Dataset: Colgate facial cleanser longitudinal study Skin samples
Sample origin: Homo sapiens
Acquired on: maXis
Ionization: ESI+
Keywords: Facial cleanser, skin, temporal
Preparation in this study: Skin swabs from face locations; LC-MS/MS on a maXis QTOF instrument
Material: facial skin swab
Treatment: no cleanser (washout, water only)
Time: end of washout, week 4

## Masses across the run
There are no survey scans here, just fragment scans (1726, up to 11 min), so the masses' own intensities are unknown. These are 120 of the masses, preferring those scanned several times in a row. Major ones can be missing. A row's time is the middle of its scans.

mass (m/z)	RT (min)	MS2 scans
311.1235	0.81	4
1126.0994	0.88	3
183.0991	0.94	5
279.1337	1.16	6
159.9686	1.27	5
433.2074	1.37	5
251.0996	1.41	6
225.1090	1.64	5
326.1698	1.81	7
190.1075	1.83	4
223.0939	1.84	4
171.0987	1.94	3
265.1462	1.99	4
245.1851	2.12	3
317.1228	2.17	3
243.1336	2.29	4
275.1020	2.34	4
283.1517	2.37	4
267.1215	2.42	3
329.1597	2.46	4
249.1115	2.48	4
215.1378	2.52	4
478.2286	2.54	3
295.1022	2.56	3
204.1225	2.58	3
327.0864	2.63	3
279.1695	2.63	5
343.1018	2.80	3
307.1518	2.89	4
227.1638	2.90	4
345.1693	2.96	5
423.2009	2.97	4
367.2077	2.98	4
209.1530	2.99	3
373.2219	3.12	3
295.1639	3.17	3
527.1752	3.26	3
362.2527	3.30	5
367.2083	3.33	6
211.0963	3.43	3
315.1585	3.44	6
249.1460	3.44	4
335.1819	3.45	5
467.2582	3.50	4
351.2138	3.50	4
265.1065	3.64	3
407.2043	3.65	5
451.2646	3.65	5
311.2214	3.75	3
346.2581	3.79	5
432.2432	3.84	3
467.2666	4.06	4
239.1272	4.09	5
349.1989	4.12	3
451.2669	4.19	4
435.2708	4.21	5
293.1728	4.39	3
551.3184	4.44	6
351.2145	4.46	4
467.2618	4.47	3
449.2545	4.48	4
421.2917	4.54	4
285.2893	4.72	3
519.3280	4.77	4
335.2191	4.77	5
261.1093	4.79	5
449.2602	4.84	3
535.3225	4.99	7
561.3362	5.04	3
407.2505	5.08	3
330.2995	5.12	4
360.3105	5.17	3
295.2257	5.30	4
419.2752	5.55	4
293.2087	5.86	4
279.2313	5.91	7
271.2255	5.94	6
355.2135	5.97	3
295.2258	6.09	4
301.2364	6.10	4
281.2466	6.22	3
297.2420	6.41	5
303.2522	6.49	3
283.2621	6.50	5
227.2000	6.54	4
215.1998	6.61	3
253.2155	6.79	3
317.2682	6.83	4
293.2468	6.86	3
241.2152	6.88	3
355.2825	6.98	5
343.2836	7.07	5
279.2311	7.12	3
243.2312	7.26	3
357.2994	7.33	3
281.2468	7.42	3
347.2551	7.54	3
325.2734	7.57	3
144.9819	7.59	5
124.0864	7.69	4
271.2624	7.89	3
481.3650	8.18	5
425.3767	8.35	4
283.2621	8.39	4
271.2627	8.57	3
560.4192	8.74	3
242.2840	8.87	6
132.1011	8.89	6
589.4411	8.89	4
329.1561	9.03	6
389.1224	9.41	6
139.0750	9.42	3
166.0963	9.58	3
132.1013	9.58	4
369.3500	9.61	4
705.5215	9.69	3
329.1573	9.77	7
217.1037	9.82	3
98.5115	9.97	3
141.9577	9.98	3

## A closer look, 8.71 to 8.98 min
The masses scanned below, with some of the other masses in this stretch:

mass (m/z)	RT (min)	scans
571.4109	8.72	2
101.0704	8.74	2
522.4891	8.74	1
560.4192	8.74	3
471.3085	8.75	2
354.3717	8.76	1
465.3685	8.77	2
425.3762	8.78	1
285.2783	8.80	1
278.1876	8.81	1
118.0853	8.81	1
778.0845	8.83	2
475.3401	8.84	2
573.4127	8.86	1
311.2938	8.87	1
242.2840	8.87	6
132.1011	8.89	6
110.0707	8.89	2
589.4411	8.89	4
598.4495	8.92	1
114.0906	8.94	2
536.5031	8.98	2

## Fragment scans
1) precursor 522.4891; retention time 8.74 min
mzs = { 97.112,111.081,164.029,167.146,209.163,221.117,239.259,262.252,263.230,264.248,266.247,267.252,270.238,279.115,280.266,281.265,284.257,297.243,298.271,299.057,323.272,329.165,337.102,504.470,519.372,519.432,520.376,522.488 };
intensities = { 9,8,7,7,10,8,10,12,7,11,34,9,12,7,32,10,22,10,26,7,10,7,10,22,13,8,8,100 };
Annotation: Ion formula probably C33H64NO3+. A better scan would help confirm this.

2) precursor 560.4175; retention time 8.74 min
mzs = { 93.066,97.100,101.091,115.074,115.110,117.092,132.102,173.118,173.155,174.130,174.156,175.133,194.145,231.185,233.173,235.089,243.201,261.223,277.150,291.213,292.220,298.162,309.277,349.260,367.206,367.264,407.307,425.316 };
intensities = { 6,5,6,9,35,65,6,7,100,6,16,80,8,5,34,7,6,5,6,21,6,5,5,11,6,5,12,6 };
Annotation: Fragments with one fitting formula: 173.155 C10H21O2+, 97.100 C7H13+.

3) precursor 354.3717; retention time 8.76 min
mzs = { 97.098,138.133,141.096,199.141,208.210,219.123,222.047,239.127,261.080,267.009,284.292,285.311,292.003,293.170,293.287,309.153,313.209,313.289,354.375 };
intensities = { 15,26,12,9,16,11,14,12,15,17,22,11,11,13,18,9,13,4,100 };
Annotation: Ion formula probably C23H48NO+. A better scan would help confirm this. Some main peaks are unassigned, so the spectrum may be mixed.

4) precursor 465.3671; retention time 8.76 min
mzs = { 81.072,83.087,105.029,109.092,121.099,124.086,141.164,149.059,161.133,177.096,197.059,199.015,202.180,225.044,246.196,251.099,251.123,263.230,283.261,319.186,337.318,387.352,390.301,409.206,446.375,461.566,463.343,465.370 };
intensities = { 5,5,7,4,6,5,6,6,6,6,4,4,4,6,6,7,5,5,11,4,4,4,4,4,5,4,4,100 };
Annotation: The ion is C30H50NaO2+. This ion alone may not settle the call.

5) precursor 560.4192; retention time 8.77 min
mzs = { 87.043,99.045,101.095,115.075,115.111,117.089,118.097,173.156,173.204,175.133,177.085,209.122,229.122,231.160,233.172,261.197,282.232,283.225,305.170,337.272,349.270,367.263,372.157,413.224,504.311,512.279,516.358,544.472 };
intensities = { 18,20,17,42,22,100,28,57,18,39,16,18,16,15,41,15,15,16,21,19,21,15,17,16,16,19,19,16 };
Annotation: Fragments with one fitting formula: 118.097 C4H12N3O+, 87.043 C4H7O2+.

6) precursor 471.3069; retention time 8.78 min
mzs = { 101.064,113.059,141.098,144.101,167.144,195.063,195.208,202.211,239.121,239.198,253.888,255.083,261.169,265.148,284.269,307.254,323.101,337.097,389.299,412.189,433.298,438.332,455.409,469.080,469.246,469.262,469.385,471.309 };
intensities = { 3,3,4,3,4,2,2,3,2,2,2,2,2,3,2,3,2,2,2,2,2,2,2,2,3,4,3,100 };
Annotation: Ion formula probably C27H44NaO5+. This ion alone may not settle the call.

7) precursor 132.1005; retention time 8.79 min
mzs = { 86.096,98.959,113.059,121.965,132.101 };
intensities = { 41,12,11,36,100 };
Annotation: Ion formula probably C6H14NO2+. A better scan would help confirm this.

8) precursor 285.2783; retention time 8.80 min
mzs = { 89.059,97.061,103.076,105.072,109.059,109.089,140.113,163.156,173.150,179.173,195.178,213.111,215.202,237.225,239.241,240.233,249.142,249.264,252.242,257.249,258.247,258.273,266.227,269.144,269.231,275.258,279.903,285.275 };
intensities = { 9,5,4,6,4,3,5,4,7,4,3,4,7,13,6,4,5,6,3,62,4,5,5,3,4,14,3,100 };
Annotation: Candidate ion formulas, none certain: C18H37O2+ 0.26. Neutral losses: C2H4 to 257.249. Fragments with one fitting formula: 103.076 C5H11O2+, 89.059 C4H9O2+.

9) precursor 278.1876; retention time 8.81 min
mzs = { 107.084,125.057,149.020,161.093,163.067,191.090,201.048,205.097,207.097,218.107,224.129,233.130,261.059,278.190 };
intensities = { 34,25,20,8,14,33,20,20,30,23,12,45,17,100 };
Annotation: Ion formula probably C20H24N+. A better scan would help confirm this.

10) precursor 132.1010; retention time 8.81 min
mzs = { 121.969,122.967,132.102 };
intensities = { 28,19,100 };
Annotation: Ion formula probably C6H14NO2+.

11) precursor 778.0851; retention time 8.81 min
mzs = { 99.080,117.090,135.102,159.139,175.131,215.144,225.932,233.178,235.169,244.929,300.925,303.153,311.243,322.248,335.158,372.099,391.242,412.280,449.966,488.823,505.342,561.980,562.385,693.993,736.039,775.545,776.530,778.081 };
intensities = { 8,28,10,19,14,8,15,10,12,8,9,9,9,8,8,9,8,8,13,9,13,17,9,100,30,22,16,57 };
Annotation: Neutral losses: C3H6 to 736.039. Fragments with one fitting formula: 159.139 C9H19O2+.

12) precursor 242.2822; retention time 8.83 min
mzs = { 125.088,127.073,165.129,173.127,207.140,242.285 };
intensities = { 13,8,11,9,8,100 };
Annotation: Ion formula probably C16H36N+. A better scan would help confirm this.

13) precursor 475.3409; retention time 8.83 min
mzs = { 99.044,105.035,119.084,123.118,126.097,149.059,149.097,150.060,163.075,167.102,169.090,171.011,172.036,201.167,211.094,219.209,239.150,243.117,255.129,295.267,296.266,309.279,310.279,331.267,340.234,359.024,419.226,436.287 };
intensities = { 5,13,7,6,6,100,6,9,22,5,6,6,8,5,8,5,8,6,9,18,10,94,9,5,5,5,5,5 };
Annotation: [M+H]+ of C29H46O5; a weak lead is 2-[2-[(Z)-octadec-9-enoyl]oxyethoxy]ethyl benzoate, CCCCCCCCC=CCCCCCCCC(=O)OCCOCCOC(=O)c1ccccc1 or something close to it.
Peak assignments: 309.279: C20H37O2+ loss of C9H10O3; 243.117: C19H15+; 219.209: C16H27+; 163.075: C10H11O2+; 149.097: C10H13O+; 149.059: C9H9O2+; 119.084: C9H11+; 105.035: C7H5O+; 99.044: C5H7O2+

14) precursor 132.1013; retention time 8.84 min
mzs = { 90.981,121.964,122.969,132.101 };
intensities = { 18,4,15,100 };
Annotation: The ion is C6H14NO2+.

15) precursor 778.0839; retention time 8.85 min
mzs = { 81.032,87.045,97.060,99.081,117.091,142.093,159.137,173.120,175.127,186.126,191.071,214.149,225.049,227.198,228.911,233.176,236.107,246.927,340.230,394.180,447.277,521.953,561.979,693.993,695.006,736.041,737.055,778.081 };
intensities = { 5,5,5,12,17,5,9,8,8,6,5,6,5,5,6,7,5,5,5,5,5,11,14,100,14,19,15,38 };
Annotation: Neutral losses: C3H6 to 736.041. Fragments with one fitting formula: 99.081 C6H11O+, 87.045 C4H7O2+.

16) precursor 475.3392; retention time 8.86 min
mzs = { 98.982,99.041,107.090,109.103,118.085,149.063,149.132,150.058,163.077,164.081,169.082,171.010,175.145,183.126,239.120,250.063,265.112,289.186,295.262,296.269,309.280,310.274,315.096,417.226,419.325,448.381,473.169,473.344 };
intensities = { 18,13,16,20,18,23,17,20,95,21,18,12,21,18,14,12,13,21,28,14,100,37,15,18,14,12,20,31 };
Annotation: Ion formula probably C29H47O5+. A better scan would help confirm this. Some main peaks are unassigned, so the spectrum may be mixed.

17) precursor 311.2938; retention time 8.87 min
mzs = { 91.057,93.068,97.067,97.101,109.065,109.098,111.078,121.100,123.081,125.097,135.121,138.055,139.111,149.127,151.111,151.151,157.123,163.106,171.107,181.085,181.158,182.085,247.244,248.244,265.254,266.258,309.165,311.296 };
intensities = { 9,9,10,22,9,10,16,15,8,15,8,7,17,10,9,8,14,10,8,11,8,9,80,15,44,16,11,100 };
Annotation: The ion is C20H39O2+.

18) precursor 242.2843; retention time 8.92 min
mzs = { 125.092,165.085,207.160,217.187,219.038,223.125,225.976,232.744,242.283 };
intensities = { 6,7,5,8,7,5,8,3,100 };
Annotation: Ion formula probably C16H36N+.

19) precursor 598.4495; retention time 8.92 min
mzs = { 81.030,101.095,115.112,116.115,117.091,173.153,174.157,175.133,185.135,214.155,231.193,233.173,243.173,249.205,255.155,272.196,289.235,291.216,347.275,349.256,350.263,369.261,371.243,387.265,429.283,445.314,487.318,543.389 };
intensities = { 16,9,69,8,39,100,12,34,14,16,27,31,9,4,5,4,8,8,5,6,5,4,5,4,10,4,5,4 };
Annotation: Likely formula C30H60O10 ([M+NH4]+, ion C30H64NO10+).
Peak assignments: 349.256: C18H37O6+; 291.216: C15H31O5+; 289.235: C16H33O4+; 249.205: C13H29O4+; 243.173: C17H23O+; 233.173: C12H25O4+; 231.193: C13H27O3+; 175.133: C9H19O3+; 173.153: C10H21O2+; 117.091: C6H13O2+; 115.112: C7H15O+; 101.095: C6H13O+

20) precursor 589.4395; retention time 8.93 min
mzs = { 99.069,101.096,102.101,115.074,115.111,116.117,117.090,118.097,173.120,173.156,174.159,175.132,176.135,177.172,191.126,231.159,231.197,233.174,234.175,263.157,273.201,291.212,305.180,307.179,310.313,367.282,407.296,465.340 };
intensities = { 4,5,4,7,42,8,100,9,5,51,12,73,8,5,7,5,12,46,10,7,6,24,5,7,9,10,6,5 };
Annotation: Fragments with one fitting formula: 118.097 C4H12N3O+, 116.117 C5H14N3+.

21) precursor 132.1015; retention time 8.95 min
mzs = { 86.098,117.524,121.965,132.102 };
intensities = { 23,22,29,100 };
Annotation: Ion formula probably C6H14NO2+. A better scan would help confirm this.

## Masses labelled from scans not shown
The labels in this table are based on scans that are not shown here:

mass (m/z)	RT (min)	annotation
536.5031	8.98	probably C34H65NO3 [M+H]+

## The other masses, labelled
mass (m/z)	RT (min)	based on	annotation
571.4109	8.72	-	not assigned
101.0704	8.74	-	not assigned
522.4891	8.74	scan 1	tentatively C33H64NO3+
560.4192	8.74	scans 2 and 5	not assigned
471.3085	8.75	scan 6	tentatively C27H44NaO5+
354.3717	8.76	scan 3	tentatively C23H48NO+ (the spectrum may be mixed)
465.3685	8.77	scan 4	probably C30H50NaO2+
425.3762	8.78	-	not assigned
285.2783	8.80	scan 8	not assigned
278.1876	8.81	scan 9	tentatively C20H24N+
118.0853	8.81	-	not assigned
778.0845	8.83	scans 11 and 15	not assigned
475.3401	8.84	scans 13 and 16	tentatively 2-[2-[(Z)-octadec-9-enoyl]oxyethoxy]ethyl benzoate or an isomer, C29H46O5 [M+H]+, usually a lab contaminant
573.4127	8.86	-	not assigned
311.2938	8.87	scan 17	probably C20H39O2+
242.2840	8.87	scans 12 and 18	tentatively C16H36N+
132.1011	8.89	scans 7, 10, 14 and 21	tentatively C6H14NO2+
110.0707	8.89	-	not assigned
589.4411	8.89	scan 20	not assigned
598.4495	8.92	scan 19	probably C30H60O10 [M+NH4]+
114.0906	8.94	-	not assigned